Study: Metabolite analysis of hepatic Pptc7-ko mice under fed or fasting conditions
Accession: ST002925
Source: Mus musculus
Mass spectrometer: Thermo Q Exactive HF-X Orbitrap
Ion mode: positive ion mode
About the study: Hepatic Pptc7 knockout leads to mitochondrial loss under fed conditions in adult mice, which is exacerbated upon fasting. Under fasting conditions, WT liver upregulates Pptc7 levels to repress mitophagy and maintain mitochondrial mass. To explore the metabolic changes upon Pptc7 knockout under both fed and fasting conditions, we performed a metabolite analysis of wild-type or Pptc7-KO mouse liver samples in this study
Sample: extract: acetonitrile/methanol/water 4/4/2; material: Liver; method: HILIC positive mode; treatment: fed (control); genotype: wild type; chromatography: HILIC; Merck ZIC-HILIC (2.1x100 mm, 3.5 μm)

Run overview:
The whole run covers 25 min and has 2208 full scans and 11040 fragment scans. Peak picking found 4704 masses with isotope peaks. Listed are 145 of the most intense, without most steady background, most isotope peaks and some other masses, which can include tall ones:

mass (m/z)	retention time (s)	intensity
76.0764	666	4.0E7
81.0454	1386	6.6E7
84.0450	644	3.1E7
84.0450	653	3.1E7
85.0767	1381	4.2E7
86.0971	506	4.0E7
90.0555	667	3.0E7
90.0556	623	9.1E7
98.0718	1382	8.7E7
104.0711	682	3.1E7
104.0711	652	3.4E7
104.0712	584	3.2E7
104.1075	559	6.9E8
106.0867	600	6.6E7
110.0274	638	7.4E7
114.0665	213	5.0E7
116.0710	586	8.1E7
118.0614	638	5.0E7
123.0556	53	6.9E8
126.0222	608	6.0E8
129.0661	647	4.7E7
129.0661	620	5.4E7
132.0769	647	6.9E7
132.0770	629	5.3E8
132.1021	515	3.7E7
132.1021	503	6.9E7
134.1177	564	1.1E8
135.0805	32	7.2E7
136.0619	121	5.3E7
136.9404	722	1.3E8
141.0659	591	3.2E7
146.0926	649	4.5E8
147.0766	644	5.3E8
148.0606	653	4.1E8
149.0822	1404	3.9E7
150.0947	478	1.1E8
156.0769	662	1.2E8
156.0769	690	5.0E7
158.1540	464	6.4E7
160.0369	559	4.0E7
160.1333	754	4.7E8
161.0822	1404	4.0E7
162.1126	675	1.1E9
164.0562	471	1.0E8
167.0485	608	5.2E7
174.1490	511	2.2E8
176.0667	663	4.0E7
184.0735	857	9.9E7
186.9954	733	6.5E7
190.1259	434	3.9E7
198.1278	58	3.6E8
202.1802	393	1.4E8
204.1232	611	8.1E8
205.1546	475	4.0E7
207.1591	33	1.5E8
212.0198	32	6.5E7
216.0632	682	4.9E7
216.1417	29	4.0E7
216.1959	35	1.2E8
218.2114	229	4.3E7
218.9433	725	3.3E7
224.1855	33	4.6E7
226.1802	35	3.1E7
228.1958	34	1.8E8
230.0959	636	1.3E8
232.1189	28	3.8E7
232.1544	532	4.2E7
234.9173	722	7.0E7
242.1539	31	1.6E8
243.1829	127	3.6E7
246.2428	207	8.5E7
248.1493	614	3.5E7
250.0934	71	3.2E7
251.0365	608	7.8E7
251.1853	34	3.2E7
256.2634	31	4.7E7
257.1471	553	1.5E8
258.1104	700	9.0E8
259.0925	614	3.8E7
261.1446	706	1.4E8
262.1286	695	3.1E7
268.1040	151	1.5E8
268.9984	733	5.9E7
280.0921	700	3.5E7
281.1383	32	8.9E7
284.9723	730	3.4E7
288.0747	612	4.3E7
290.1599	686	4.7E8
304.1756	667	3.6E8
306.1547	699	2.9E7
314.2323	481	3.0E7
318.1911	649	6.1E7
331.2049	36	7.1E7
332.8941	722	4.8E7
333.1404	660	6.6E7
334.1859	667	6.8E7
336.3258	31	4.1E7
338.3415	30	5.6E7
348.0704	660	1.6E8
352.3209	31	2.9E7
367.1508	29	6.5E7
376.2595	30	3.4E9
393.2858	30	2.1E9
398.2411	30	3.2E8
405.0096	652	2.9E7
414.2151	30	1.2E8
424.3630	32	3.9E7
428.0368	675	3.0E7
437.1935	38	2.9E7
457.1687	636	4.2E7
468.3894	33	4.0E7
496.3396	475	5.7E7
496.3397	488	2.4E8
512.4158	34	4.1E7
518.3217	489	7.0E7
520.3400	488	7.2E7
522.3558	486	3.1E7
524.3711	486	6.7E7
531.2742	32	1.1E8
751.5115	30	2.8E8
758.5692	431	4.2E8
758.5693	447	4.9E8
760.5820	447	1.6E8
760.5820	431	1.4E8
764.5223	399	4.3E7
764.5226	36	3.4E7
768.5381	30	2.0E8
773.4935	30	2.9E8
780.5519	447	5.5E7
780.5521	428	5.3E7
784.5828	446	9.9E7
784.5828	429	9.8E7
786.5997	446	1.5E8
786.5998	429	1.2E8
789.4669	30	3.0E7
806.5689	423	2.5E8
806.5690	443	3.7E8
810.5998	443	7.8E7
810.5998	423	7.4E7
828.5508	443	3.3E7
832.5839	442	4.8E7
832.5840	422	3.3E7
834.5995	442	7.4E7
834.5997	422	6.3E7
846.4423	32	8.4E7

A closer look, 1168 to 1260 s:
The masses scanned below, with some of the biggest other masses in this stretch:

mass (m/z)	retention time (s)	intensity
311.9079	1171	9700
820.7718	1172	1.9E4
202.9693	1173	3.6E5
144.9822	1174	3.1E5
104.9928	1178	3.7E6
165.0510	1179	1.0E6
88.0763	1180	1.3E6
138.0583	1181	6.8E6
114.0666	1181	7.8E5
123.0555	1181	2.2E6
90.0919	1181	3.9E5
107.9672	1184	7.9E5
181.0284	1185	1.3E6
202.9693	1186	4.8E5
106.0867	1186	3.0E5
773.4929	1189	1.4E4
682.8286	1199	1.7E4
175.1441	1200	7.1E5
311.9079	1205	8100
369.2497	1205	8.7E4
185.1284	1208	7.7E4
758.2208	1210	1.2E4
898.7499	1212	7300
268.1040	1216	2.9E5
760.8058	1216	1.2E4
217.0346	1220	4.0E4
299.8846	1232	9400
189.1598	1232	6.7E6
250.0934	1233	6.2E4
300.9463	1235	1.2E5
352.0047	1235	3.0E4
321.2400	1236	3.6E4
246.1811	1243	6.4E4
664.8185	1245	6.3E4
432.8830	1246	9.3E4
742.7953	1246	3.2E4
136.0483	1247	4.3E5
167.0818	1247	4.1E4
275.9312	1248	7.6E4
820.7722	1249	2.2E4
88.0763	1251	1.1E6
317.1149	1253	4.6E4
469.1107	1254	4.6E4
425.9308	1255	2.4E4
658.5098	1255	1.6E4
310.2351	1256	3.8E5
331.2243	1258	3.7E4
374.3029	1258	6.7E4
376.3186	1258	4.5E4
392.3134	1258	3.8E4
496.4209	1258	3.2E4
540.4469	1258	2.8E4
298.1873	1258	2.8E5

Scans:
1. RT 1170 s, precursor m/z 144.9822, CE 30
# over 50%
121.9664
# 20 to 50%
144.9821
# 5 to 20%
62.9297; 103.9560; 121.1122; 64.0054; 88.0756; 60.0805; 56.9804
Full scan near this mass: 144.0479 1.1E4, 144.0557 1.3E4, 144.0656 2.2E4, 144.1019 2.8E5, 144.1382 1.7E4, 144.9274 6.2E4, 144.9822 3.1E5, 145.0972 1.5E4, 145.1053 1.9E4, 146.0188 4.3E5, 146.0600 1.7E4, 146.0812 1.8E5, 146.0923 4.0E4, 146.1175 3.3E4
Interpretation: Likely inorganic or metal-containing ion. A better scan would help confirm this. Estimated probability 0.78.

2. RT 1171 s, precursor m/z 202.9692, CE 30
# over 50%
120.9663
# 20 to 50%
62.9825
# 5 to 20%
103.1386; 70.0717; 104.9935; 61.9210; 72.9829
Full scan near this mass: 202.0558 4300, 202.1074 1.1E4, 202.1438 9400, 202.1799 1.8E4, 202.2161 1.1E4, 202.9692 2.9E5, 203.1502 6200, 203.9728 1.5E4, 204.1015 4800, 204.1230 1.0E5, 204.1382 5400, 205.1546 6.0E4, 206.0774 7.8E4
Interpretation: Likely inorganic or metal-containing ion. Estimated probability 0.65.

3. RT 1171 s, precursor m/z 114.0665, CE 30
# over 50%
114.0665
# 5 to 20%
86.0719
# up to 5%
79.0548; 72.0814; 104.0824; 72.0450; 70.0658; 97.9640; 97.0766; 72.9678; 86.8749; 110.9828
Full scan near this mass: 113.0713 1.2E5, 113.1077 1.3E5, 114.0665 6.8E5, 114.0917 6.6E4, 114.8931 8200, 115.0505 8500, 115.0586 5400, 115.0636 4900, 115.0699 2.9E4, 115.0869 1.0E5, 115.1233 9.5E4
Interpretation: Neutral losses: CO to 86.0719. [M+H]+ of C4H7N3O; a weak lead is Creatinine, CN1CC(=O)NC1=N or something close to it. Estimated probability 0.53.
Candidates, with the chance of each: 37% Creatinine, CN1CC(=O)NC1=N as [M+H]+; 7% Creatine, CN(CC(=O)O)C(=N)N as [M+H-H2O]+; 56% not listed

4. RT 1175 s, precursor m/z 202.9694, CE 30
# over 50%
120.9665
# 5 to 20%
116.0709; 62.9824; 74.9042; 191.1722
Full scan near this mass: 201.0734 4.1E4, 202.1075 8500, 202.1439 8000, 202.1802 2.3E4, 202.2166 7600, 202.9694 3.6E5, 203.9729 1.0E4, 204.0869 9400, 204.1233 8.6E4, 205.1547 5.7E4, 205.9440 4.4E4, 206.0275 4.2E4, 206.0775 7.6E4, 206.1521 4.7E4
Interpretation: Likely inorganic or metal-containing ion. Estimated probability 0.65.

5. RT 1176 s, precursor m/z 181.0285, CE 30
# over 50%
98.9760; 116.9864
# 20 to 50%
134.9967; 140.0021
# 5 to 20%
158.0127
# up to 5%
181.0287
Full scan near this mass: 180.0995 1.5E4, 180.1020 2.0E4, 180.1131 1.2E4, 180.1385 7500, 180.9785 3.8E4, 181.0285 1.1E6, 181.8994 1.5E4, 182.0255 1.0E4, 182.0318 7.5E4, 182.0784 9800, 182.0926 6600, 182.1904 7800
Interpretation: Reads as calcium adduct ion (CaC6H9N2O2+). Estimated probability 0.89.

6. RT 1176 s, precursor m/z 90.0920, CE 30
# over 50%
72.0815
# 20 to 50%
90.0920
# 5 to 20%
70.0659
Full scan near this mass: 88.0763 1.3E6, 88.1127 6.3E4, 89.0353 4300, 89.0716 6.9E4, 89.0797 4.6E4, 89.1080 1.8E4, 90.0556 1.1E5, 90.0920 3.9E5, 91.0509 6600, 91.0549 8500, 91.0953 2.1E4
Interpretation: Neutral losses: H2O to 72.0815. C4H12NO+; most likely C4H11NO as [M+H]+. No structure assigned. Estimated probability 0.82.
Candidates for C4H11NO [M+H]+, with the chance of each: 48% Dimethylethanolamine, CN(C)CCO; 4% 2-(ethylamino)ethanol, CCNCCO; 48% not listed

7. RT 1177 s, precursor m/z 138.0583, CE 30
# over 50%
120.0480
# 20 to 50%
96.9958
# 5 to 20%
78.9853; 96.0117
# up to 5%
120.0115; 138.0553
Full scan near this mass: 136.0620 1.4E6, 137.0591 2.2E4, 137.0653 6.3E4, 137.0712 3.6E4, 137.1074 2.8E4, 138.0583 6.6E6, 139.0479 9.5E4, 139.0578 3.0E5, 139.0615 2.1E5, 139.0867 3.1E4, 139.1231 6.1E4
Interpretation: Neutral losses: H2O to 120.0480, C3H9N to 78.9853.

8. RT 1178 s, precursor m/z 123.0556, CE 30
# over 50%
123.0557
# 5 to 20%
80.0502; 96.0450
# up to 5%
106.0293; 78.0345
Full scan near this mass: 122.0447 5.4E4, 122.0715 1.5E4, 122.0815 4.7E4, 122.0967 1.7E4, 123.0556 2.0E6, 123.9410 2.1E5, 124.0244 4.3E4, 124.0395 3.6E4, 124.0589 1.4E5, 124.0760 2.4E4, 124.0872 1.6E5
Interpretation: Neutral losses: HCN to 96.0450, HNCO to 80.0502. Tentatively Nicotinamide, NC(=O)c1cccnc1 (C6H6N2O, [M+H]+). Estimated probability 0.65. Class: Pyridines and derivatives.
Candidates for C6H6N2O [M+H]+, with the chance of each: 65% Nicotinamide, NC(=O)c1cccnc1; 35% not listed

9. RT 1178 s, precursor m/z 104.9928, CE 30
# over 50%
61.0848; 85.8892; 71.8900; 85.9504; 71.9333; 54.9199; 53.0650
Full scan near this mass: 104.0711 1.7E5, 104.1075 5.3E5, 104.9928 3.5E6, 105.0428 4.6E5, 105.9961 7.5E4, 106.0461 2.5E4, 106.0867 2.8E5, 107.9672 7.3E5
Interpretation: Likely inorganic or metal-containing ion. Estimated probability 0.65.

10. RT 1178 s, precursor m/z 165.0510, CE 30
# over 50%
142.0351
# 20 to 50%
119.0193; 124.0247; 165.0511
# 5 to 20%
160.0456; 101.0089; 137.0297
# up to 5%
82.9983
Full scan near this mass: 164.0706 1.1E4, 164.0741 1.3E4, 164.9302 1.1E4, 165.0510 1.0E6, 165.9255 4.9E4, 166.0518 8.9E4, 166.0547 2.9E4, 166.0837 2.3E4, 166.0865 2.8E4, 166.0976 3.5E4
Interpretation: Reads as magnesium adduct ion (MgC6H9N2O2+). Estimated probability 0.94.

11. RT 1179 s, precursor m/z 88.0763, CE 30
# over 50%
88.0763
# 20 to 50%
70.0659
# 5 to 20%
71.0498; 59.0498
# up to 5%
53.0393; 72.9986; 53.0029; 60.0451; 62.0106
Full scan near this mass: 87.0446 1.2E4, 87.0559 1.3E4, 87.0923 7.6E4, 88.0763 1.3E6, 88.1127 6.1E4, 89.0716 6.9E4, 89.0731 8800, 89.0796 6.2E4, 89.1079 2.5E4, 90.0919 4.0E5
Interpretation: Neutral losses: NH3 to 71.0498, H2O to 70.0659. C4H10NO+; most likely C4H9NO as [M+H]+. No structure assigned. Estimated probability 0.87.
Candidates for C4H9NO [M+H]+, with the chance of each: 12% 3-aminobut-3-en-2-ol, C=C(N)C(C)O; 4% 1-aminobut-3-en-1-ol, C=CCC(N)O; 4% 2-methylazetidin-2-ol, CC1(O)CCN1; 80% not listed

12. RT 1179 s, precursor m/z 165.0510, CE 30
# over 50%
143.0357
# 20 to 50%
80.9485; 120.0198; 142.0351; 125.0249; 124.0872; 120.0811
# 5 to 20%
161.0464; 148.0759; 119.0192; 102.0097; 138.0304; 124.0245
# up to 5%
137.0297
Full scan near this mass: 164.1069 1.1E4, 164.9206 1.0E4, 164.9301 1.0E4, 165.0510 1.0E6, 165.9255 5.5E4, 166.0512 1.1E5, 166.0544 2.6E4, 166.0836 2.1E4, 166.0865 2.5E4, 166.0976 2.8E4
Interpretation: Reads as magnesium adduct ion (MgC6H9N2O2+). A better scan would help confirm this. Estimated probability 0.92.

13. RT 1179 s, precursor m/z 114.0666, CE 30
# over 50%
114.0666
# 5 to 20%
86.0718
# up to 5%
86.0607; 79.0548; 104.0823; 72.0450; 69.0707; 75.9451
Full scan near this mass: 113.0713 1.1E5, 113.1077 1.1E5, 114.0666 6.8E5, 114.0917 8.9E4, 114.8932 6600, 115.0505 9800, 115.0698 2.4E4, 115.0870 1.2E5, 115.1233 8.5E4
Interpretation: Neutral losses: CO to 86.0718. [M+H]+ of C4H7N3O; a weak lead is Creatinine, CN1CC(=O)NC1=N or something close to it. Estimated probability 0.52.
Candidates, with the chance of each: 37% Creatinine, CN1CC(=O)NC1=N as [M+H]+; 7% Creatine, CN(CC(=O)O)C(=N)N as [M+H-H2O]+; 56% not listed

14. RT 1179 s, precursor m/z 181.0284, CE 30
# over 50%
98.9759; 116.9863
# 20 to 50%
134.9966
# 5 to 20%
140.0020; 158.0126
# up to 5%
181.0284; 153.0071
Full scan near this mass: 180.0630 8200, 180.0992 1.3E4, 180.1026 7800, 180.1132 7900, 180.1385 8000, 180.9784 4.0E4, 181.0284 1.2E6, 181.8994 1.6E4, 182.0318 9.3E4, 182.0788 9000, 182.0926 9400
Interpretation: Reads as calcium adduct ion (CaC6H9N2O2+). Estimated probability 0.89.

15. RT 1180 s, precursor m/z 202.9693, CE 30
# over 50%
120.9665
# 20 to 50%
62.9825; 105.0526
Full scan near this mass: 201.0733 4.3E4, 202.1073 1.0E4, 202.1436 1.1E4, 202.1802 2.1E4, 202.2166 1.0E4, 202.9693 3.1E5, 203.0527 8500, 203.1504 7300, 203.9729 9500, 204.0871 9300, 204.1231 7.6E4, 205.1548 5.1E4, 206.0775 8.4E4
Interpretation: Reads as salt cluster ion (C2H6O6PNa2+). A better scan would help confirm this. Estimated probability 0.95.

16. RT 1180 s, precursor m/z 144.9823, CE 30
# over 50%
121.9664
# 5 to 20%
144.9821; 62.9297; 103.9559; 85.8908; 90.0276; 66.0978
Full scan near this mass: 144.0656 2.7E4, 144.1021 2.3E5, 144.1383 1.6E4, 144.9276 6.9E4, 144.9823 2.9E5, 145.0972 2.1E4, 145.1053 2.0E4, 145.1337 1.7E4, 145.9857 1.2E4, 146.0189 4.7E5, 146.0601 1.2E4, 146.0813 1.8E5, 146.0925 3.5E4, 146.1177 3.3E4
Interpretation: Likely inorganic or metal-containing ion. Estimated probability 0.80.

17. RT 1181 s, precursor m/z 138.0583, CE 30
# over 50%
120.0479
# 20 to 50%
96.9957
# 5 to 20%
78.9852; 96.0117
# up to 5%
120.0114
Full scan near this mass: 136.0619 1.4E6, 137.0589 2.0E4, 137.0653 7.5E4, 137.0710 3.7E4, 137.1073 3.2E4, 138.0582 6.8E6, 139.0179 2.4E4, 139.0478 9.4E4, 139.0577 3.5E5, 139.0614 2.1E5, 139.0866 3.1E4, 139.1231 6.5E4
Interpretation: Neutral losses: H2O to 120.0479, C3H9N to 78.9852.

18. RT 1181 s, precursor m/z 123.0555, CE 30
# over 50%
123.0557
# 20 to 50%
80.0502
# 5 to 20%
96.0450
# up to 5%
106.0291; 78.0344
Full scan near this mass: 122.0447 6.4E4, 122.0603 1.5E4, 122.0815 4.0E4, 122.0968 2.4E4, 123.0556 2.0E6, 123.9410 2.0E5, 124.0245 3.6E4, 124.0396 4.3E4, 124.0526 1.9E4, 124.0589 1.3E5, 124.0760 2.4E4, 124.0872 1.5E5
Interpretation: Neutral losses: HCN to 96.0450, HNCO to 80.0502. Tentatively Nicotinamide, NC(=O)c1cccnc1 (C6H6N2O, [M+H]+). Estimated probability 0.65. Class: Pyridines and derivatives.
Candidates for C6H6N2O [M+H]+, with the chance of each: 65% Nicotinamide, NC(=O)c1cccnc1; 35% not listed

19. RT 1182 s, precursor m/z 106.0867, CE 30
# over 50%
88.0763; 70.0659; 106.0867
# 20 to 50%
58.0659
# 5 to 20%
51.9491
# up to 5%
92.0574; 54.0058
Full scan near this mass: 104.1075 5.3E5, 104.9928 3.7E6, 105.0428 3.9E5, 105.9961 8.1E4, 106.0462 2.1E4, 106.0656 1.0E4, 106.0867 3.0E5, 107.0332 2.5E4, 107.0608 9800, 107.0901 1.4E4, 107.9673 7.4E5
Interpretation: Neutral losses: H2O to 88.0763, 2 H2O to 70.0659. [M+H]+ of C4H11NO2, probably Diethanolamine, OCCNCCO. Estimated probability 0.71. Class: Organonitrogen compounds.
Candidates for C4H11NO2 [M+H]+, with the chance of each: 71% Diethanolamine, OCCNCCO; 29% not listed

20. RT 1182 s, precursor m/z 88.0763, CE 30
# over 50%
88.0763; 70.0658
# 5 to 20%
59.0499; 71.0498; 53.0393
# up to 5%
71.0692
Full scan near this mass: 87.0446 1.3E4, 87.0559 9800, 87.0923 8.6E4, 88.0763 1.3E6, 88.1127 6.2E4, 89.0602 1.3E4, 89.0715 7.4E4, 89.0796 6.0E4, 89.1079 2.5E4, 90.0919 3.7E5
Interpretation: Neutral losses: NH3 to 71.0498, H2O to 70.0658, H2O + NH3 to 53.0393. C4H10NO+; most likely C4H9NO as [M+H]+. No structure assigned. Estimated probability 0.87.
Candidates for C4H9NO [M+H]+, with the chance of each: 12% 3-aminobut-3-en-2-ol, C=C(N)C(C)O; 4% 1-aminobut-3-en-1-ol, C=CCC(N)O; 4% 2-methylazetidin-2-ol, CC1(O)CCN1; 80% not listed

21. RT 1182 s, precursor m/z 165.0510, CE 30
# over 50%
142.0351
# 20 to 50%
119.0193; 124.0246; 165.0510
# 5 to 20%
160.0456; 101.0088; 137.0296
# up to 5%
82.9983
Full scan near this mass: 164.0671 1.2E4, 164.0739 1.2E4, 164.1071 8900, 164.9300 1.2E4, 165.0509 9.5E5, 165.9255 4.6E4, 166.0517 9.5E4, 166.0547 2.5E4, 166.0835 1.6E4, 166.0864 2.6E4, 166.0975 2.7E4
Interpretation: Reads as magnesium adduct ion (MgC6H9N2O2+). Estimated probability 0.94.

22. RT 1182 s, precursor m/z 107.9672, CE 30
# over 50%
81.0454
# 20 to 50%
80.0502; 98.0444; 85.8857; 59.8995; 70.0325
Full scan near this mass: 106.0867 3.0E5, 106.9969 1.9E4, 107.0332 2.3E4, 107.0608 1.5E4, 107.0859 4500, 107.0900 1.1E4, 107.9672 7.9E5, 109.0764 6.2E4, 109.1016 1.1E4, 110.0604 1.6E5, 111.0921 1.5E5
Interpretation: Unassigned.

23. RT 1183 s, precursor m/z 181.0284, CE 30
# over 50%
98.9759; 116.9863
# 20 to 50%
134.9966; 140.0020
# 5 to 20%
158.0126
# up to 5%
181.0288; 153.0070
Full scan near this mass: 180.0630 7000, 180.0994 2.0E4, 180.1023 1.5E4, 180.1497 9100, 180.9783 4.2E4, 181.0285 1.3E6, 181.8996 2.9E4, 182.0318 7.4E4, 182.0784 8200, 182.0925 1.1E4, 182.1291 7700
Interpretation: Reads as calcium adduct ion (CaC6H9N2O2+). Estimated probability 0.89.

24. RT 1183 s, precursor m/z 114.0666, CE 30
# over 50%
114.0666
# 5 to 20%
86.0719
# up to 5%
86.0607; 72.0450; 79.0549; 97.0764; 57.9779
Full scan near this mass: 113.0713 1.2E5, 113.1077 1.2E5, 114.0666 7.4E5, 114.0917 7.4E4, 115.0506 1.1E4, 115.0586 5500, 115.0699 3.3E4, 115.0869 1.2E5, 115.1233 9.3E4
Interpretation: Neutral losses: CO to 86.0719. [M+H]+ of C4H7N3O; a weak lead is Creatinine, CN1CC(=O)NC1=N or something close to it. Estimated probability 0.52. Class: Carboxylic acids and derivatives.
Candidates, with the chance of each: 37% Creatinine, CN1CC(=O)NC1=N as [M+H]+; 7% Creatine, CN(CC(=O)O)C(=N)N as [M+H-H2O]+; 56% not listed

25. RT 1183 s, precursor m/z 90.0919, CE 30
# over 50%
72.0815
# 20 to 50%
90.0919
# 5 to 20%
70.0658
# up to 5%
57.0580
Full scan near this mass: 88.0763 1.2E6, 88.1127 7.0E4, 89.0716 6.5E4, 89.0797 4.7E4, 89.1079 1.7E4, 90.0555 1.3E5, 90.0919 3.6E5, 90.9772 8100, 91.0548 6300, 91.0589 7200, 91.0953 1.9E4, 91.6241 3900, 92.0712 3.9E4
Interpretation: Neutral losses: H2O to 72.0815. C4H12NO+; most likely C4H11NO as [M+H]+. No structure assigned. Estimated probability 0.82.
Candidates for C4H11NO [M+H]+, with the chance of each: 48% Dimethylethanolamine, CN(C)CCO; 4% 2-(ethylamino)ethanol, CCNCCO; 48% not listed

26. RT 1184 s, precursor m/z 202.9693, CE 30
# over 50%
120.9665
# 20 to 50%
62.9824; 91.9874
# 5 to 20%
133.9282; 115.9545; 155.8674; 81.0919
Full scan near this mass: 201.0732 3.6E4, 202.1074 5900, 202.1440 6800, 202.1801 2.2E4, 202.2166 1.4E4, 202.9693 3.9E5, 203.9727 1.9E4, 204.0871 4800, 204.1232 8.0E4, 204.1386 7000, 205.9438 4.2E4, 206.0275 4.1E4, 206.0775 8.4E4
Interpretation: Likely inorganic or metal-containing ion. Estimated probability 0.80.

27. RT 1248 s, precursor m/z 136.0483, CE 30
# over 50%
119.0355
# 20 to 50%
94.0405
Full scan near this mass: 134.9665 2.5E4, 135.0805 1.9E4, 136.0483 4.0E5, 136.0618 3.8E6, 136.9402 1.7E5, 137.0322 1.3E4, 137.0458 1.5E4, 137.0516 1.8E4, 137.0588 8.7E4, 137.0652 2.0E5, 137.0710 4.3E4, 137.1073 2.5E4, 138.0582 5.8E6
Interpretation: Composition C4H7N3NaO+; not identified further. Another ion of the same compound would help confirm this. The spectrum may be mixed.

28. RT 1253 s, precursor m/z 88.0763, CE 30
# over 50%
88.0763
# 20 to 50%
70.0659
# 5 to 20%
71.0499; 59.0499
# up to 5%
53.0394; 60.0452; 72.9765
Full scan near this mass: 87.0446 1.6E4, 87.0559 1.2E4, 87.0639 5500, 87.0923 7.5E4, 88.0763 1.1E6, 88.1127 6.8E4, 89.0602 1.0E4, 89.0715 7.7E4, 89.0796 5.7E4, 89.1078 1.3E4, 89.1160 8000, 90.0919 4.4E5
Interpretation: Neutral losses: NH3 to 71.0499, H2O to 70.0659. C4H10NO+; most likely C4H9NO as [M+H]+. No structure assigned. Estimated probability 0.87.
Candidates for C4H9NO [M+H]+, with the chance of each: 12% 3-aminobut-3-en-2-ol, C=C(N)C(C)O; 4% 1-aminobut-3-en-1-ol, C=CCC(N)O; 4% 2-methylazetidin-2-ol, CC1(O)CCN1; 80% not listed

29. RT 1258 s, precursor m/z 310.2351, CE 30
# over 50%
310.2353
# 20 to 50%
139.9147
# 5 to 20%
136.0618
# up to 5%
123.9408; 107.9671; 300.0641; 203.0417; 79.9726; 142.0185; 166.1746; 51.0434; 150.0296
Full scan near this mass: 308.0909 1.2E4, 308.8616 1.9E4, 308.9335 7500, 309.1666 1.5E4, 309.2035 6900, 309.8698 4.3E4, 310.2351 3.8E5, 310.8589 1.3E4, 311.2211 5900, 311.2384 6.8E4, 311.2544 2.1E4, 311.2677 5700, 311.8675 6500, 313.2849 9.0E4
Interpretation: Composition C16H33NNaO3+; not identified further. Another ion of the same compound would help confirm this.

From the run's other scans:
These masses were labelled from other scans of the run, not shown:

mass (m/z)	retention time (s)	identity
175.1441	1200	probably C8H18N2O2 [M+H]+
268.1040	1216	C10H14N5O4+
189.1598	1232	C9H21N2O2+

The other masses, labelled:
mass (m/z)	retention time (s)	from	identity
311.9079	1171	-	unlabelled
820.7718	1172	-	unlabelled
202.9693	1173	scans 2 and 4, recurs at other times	probably an inorganic or metal-containing ion (perhaps background, or a peak's tail)
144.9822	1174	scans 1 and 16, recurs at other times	probably an inorganic or metal-containing ion (perhaps background, or a peak's tail)
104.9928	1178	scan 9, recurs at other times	probably an inorganic or metal-containing ion (perhaps background, or a peak's tail)
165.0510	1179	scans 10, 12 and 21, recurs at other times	probably a magnesium adduct ion (perhaps background, or a peak's tail)
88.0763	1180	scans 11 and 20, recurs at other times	probably C4H9NO [M+H]+ (perhaps background, or a peak's tail)
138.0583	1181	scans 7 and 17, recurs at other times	unlabelled (perhaps background, or a peak's tail)
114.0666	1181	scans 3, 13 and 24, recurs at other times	tentatively Creatinine or an isomer, C4H7N3O [M+H]+ (perhaps background, or a peak's tail)
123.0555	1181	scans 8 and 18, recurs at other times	tentatively Nicotinamide, C6H6N2O [M+H]+ (perhaps background, or a peak's tail)
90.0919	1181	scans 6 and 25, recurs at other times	probably C4H11NO [M+H]+ (perhaps background, or a peak's tail)
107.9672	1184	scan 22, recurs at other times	unlabelled (perhaps background, or a peak's tail)
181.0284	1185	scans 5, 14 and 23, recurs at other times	probably a calcium adduct ion (perhaps background, or a peak's tail)
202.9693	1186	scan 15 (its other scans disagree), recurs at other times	probably a salt cluster ion (perhaps background, or a peak's tail)
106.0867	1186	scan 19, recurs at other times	likely Diethanolamine, C4H11NO2 [M+H]+, usually a lab contaminant (perhaps background, or a peak's tail)
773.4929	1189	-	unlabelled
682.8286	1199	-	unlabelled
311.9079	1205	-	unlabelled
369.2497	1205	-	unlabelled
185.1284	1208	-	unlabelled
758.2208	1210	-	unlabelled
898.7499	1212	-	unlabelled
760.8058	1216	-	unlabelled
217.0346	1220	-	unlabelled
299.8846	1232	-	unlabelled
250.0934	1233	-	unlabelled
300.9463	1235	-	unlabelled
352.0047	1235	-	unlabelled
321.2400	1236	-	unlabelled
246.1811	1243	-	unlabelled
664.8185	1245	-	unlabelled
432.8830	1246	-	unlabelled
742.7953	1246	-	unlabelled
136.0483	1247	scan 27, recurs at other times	probably C4H7N3NaO+ (the spectrum may be mixed) (perhaps background, or a peak's tail)
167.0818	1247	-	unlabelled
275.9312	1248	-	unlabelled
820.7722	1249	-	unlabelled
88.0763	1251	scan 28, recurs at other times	probably C4H9NO [M+H]+ (perhaps background, or a peak's tail)
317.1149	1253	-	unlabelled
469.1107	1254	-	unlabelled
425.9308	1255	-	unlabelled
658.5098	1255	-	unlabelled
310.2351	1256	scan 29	probably C16H33NNaO3+
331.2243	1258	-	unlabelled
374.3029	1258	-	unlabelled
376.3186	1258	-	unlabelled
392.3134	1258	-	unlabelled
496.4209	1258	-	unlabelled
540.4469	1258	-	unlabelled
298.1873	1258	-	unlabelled